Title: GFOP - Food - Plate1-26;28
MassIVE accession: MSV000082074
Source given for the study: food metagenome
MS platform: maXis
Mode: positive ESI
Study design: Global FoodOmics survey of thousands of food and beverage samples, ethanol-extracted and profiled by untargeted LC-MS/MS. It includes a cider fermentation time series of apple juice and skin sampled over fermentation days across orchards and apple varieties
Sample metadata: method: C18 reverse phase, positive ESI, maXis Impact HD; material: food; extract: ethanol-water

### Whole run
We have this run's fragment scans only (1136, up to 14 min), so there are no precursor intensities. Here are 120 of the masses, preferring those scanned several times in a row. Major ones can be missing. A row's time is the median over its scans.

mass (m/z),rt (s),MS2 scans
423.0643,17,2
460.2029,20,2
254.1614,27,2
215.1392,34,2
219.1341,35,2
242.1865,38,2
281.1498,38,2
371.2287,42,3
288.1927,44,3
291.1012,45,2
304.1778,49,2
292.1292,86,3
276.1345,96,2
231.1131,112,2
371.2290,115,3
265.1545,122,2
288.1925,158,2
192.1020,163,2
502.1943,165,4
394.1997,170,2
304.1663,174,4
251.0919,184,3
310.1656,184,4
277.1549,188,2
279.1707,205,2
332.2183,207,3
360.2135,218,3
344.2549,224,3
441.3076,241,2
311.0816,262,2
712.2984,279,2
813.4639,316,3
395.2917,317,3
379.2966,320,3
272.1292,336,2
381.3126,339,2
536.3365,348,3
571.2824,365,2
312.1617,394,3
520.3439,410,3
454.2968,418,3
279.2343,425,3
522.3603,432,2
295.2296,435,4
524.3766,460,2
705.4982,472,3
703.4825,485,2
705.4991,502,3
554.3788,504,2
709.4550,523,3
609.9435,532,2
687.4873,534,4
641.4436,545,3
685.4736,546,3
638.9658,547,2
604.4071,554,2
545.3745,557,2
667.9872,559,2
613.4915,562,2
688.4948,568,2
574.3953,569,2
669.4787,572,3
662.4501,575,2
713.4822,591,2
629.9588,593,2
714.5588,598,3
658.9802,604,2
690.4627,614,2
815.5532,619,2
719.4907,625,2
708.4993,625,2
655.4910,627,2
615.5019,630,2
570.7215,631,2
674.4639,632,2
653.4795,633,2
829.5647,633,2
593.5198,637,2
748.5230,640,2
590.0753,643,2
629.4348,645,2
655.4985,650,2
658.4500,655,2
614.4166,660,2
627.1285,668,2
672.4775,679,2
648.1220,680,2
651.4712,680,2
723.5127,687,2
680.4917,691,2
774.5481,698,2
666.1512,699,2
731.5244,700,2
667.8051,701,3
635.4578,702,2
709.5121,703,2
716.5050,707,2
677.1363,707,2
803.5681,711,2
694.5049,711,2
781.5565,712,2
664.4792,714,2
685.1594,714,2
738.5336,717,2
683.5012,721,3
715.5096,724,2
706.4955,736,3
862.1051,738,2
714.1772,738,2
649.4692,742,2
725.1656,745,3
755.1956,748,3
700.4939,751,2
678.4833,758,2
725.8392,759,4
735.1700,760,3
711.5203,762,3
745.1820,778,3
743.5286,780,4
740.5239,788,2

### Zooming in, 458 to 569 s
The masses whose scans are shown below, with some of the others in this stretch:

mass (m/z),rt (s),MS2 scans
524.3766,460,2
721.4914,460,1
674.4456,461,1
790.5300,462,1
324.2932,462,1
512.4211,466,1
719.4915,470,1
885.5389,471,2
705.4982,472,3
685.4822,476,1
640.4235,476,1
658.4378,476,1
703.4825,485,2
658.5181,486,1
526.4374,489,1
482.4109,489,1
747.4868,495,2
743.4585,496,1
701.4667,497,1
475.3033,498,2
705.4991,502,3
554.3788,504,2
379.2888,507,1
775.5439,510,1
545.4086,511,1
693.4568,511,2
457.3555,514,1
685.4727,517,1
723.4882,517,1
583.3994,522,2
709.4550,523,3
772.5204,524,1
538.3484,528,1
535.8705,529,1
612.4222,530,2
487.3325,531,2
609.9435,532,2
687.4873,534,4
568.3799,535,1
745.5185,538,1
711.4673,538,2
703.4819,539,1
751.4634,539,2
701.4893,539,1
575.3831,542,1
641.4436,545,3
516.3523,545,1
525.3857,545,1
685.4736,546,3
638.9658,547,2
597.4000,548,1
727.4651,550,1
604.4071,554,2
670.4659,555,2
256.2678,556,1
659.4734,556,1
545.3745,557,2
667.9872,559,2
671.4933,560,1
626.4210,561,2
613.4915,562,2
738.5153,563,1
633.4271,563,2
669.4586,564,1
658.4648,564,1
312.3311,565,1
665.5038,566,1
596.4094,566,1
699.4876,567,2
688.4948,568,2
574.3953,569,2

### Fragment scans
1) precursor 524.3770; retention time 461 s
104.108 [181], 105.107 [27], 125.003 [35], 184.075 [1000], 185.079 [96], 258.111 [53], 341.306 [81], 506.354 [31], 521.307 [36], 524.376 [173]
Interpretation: Composition C26H55NO7P+; not identified further. Class: Glycerophospholipids.
Peaks: m/z 524.376 C26H55NO7P+ precursor; m/z 341.306 C21H41O3+ loss of C5H14NO4P; m/z 258.111 C8H21NO6P+; m/z 104.108 C5H14NO+

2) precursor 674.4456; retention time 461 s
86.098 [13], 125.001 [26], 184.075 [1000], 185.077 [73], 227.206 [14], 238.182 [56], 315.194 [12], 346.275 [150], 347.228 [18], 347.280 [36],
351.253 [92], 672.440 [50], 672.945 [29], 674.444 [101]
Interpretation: Best ion formula, uncertain: C35H65NO9P+. Class: Glycerophospholipids.
Peaks: m/z 351.253 C21H35O4+; m/z 346.275 C22H36NO2+; m/z 238.182 C14H24NO2+; m/z 184.075 C12H10NO+

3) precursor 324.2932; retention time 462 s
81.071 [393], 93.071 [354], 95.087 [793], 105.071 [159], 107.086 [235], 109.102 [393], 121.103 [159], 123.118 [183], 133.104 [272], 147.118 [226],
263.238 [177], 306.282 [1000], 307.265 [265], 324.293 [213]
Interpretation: Ion C20H38NO2+, likely [M+H]+ of C20H37NO2; structure open.
Peaks: m/z 324.293 C20H38NO2+ precursor; m/z 307.265 C20H35O2+ loss of NH3; m/z 306.282 C20H36NO+ loss of H2O; m/z 263.238 C18H31O+ loss of C2H7NO; m/z 147.118 C11H15+; m/z 123.118 C9H15+; m/z 121.103 C9H13+; m/z 109.102 C8H13+; m/z 107.086 C8H11+; m/z 105.071 C8H9+; m/z 95.087 C7H11+; m/z 93.071 C7H9+; m/z 81.071 C6H9+

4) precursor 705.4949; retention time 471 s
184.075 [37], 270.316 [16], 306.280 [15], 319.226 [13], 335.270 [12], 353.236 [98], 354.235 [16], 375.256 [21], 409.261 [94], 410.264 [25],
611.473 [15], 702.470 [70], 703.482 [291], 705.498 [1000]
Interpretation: Ion C39H70NaO9+, likely [M+Na]+ of C39H70O9; structure open.

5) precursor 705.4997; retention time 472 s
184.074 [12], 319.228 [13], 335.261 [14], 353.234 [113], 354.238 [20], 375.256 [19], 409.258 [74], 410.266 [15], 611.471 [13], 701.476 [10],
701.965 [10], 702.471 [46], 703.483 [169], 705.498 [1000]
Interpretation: Best ion formula, uncertain: C39H70NaO9+.

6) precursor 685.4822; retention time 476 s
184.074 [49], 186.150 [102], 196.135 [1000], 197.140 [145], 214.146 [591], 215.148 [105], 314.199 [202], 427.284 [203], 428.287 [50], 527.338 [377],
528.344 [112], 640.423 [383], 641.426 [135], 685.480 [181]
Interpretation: [M+NH4]+ of C35H61N3O9; a weak lead is Enniatin I, CCC(C)C1OC(=O)C(C(C)C)N(C)C(=O)C(C(C)C)OC(=O)C(C(C)C)N(C)C(=O)C(C(C)CC)OC(=O)C(C(C)C)N(C)C1=O or something close to it. Class: Peptidomimetics.
Peaks: m/z 685.480 C35H65N4O9+ precursor; m/z 640.423 C33H58N3O9+ loss of C2H7N; m/z 427.284 C22H39N2O6+; m/z 214.146 C14H18N2+•; m/z 196.135 C11H18NO2+; m/z 186.150 C10H20NO2+

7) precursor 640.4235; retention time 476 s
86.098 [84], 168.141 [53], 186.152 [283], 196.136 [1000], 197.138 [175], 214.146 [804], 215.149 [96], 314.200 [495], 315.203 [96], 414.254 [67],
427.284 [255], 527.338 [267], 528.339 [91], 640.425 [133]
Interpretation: [M+H]+ of C33H57N3O9; best candidate, uncertain: Enniatin B, CC(C)C1OC(=O)C(C(C)C)N(C)C(=O)C(C(C)C)OC(=O)C(C(C)C)N(C)C(=O)C(C(C)C)OC(=O)C(C(C)C)N(C)C1=O. Class: Peptidomimetics.
Peaks: m/z 640.425 C33H58N3O9+ precursor; m/z 527.338 C32H47O6+; m/z 427.284 C22H39N2O6+; m/z 314.200 C19H26N2O2+•; m/z 214.146 C14H18N2+•
Candidates for C33H57N3O9 [M+H]+, with the chance of each: Enniatin B, CC(C)C1OC(=O)C(C(C)C)N(C)C(=O)C(C(C)C)OC(=O)C(C(C)C)N(C)C(=O)C(C(C)C)OC(=O)C(C(C)C)N(C)C1=O: 0.63; CCC(C)C1OC(=O)C(C(C)C)NC(=O)C(C(C)C)OC(=O)C(C(C)C)N(C)C(=O)C(C(C)C)OC(=O)C(C(C)C)N(C)C1=O: 0.06; CCCC1OC(=O)C(C(C)C)N(C)C(=O)C(CCC)OC(=O)C(C(C)C)N(C)C(=O)C(CCC)OC(=O)C(C(C)C)N(C)C1=O: 0.06; not listed: 0.25

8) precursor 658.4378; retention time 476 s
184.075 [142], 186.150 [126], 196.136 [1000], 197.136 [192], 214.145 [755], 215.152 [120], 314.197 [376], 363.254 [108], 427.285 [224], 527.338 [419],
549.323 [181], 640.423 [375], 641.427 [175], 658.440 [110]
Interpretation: Best ion formula, uncertain: C32H60N5O9+.

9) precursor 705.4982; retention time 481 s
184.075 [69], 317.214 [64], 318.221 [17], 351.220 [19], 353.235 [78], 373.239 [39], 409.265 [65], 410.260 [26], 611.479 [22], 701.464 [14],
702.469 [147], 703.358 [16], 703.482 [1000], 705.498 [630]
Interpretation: Ion C39H70NaO9+, likely [M+Na]+ of C39H70O9; structure open.

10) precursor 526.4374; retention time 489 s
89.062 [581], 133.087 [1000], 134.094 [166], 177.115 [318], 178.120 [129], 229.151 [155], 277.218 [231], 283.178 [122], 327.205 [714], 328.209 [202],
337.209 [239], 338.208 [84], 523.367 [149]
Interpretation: Best ion formula, uncertain: C27H60NO8+. This scan alone may not settle the call.

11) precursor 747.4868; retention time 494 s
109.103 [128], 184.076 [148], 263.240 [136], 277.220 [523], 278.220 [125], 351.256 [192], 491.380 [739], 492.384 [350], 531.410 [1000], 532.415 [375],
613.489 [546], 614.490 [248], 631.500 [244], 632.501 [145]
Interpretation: By mass alone: 109.103 C8H13+. No formula scored well. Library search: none.

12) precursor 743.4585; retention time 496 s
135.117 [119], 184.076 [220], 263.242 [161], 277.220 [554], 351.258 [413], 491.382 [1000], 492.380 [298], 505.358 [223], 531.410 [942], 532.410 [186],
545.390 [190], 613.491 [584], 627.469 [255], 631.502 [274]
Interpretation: Best ion formula, uncertain: C41H69NaO8P+. Another ion of the same compound would help confirm this.
Peaks: m/z 135.117 C10H15+

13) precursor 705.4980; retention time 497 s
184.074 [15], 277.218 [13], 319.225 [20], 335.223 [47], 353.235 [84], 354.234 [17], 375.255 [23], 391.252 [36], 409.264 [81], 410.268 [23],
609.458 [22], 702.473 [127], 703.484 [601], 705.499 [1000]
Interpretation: Ion C39H70NaO9+, likely [M+Na]+ of C39H70O9; structure open.

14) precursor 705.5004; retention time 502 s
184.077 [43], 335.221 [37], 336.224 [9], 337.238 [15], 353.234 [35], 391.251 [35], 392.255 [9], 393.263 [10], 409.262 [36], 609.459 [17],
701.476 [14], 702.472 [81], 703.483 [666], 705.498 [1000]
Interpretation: Ion C39H70NaO9+, likely [M+Na]+ of C39H70O9; structure open.

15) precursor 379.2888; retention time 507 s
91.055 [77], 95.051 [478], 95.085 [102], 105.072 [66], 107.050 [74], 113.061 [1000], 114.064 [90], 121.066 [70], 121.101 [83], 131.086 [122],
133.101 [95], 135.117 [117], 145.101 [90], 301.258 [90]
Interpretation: Ion C23H39O4+, likely [M+H]+ of C23H38O4; structure open.
Peaks: m/z 145.101 C11H13+; m/z 135.117 C10H15+; m/z 133.101 C10H13+; m/z 131.086 C10H11+; m/z 121.101 C9H13+; m/z 121.066 C8H9O+; m/z 113.061 C6H9O2+; m/z 107.050 C7H7O+; m/z 95.085 C7H11+; m/z 95.051 C6H7O+; m/z 91.055 C7H7+
Candidates for C23H38O4 [M+H]+, with the chance of each: Persenone A, CCCCCC=CCC=CCCCCCC=CC(=O)CC(O)COC(C)=O: 0.49; not listed: 0.51

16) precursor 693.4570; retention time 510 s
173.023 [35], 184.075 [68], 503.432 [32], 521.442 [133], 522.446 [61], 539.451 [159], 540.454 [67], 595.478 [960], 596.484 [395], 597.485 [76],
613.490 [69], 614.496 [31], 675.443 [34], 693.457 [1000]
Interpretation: Best ion formula, uncertain: C39H66O8P+.

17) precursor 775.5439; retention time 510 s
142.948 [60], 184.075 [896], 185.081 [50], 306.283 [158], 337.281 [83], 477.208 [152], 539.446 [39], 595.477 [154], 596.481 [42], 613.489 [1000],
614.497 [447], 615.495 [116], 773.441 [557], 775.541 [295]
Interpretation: Losses from the precursor: C6H10O5 to 613.489, C6H12O6 to 595.477. No formula scored well. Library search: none.

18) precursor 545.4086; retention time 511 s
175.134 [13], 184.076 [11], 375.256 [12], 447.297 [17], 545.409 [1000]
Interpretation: A weak lead: SM 24:1;O2, C29H59N2O6P, [M+H-H2O]+.
Peaks: m/z 545.409 C29H58N2O5P+ precursor; m/z 447.297 C22H44N2O5P+ loss of C7H14; m/z 184.076 C12H10NO+

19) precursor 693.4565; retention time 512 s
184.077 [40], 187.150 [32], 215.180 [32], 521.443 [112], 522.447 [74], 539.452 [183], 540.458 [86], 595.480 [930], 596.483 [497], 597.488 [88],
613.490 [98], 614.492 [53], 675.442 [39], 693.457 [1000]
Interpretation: Best ion formula, uncertain: C39H66O8P+.

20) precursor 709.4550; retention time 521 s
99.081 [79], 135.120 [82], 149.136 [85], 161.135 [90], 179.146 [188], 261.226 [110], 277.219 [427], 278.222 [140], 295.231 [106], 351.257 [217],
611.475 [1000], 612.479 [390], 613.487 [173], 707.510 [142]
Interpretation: Losses from the precursor: H3PO4 to 611.475. By mass alone: 99.081 C6H11O+. No formula scored well. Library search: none.

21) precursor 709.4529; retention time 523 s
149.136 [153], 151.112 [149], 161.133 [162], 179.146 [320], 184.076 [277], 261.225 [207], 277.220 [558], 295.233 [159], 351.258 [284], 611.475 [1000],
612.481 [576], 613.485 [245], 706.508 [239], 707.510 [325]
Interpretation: Losses from the precursor: H3PO4 to 611.475. By mass alone: 161.133 C12H17+. No formula scored well. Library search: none.

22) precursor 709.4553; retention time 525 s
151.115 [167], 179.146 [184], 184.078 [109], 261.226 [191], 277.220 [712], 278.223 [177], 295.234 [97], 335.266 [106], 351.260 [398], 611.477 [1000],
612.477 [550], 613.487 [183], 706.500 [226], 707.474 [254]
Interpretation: Losses from the precursor: H3PO4 to 611.477. No formula scored well. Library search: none.

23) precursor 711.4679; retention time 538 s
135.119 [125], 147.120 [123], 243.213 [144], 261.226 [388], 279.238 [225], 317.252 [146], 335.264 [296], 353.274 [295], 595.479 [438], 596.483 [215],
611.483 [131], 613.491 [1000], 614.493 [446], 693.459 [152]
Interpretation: Losses from the precursor: H2O to 693.459, H3PO4 to 613.491. No formula scored well. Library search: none.

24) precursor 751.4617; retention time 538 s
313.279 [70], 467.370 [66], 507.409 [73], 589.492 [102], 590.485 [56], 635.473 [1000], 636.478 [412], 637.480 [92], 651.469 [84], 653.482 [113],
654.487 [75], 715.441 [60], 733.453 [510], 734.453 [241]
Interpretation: Losses from the precursor: H2O to 733.453, H3PO4 to 653.482. Ranked ion formulas (unconfirmed): C40H69N2O7P2+, score 0.15. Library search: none.

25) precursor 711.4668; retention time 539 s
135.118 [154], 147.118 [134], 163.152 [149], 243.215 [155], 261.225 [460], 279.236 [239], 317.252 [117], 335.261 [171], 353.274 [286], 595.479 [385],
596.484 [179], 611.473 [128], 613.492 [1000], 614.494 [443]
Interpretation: Losses from the precursor: H3PO4 to 613.492. By mass alone: 147.118 C11H15+, 135.118 C10H15+. No formula scored well. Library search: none.

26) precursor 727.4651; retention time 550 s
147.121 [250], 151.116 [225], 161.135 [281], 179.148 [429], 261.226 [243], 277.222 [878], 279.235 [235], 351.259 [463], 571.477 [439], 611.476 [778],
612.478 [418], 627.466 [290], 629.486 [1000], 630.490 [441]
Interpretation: Losses from the precursor: H3PO4 to 629.486. No formula scored well. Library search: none.

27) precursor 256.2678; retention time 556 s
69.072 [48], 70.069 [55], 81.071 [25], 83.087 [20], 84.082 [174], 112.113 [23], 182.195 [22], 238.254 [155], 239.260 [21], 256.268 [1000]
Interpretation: No formula scored well. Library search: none.

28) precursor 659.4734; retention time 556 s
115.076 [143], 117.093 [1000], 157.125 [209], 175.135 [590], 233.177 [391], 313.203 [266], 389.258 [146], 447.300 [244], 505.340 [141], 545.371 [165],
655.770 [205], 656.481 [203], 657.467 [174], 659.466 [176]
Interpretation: Best ion formula, uncertain: C34H68NaO10+. Another ion of the same compound would help confirm this. Much of the strong signal is not assigned to this ion.

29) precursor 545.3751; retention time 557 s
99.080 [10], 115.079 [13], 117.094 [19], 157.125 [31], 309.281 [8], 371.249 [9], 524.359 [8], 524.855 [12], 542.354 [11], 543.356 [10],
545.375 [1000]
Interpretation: Best ion formula, uncertain: C35H49N2O3+.

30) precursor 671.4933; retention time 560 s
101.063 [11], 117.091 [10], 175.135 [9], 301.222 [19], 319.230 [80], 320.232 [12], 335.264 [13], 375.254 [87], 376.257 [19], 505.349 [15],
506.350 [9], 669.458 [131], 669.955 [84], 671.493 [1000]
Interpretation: Best ion formula, uncertain: C39H68NaO7+. This scan alone may not settle the call.

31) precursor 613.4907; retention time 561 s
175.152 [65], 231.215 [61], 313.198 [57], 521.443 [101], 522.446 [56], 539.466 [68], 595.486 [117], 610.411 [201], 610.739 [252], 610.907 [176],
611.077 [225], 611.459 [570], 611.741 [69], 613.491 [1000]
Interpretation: No formula scored well. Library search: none.

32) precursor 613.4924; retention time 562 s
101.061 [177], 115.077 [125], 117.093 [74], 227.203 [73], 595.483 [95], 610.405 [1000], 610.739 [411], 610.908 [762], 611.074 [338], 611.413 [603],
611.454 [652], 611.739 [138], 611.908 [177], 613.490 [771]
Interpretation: By mass alone: 117.093 C6H13O2+. No formula scored well. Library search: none.

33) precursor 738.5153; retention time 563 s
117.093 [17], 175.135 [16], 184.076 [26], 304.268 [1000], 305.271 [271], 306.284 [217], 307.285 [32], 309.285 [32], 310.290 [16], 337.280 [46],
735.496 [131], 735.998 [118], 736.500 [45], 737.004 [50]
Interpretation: Best ion formula, uncertain: C41H73NO8P+. This scan alone may not settle the call. Much of the strong signal is not assigned to this ion.

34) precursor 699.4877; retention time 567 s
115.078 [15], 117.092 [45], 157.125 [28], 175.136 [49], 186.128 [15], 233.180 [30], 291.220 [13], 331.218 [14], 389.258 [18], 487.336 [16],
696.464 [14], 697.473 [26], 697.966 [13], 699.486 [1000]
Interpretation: Best ion formula, uncertain: C40H68NaO8+. This scan alone may not settle the call.

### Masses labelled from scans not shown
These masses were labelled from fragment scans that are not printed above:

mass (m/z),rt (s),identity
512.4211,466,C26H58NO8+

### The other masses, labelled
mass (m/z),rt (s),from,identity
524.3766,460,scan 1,C26H55NO7P+
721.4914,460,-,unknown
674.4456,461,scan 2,tentatively C35H65NO9P+
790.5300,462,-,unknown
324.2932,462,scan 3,probably C20H37NO2 [M+H]+
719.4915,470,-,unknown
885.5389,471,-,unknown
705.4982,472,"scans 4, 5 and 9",probably C39H70O9 [M+Na]+
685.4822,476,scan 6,"tentatively Enniatin I or an isomer, C35H61N3O9 [M+NH4]+"
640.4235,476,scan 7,"tentatively Enniatin B, C33H57N3O9 [M+H]+"
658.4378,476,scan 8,tentatively C32H60N5O9+
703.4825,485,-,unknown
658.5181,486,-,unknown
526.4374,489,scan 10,tentatively C27H60NO8+
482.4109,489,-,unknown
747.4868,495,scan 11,unknown
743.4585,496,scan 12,tentatively C41H69NaO8P+
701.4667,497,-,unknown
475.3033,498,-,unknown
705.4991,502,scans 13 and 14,probably C39H70O9 [M+Na]+
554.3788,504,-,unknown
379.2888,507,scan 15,probably C23H38O4 [M+H]+
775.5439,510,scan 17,unknown
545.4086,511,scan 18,"tentatively SM 24:1;O2, C29H59N2O6P [M+H-H2O]+"
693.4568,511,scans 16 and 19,tentatively C39H66O8P+
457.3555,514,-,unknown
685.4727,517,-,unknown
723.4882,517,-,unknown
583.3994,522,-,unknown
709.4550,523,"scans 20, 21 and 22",unknown
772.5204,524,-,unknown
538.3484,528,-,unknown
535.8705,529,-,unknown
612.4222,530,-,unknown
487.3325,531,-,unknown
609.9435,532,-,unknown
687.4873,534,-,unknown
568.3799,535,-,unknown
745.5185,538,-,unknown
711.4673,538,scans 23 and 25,unknown
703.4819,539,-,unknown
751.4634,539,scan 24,unknown
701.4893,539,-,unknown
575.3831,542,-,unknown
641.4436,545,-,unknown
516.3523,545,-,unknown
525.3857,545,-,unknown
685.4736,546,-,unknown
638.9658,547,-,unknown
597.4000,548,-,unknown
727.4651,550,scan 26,unknown
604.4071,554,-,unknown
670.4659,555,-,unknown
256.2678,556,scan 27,unknown
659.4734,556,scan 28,tentatively C34H68NaO10+ (the spectrum may be mixed)
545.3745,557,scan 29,tentatively C35H49N2O3+
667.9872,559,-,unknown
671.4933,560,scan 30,tentatively C39H68NaO7+
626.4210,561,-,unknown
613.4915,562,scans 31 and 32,unknown
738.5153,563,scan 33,tentatively C41H73NO8P+ (the spectrum may be mixed)
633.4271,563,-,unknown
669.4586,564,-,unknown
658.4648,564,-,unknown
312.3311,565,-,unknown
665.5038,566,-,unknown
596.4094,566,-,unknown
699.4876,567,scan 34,tentatively C40H68NaO8+
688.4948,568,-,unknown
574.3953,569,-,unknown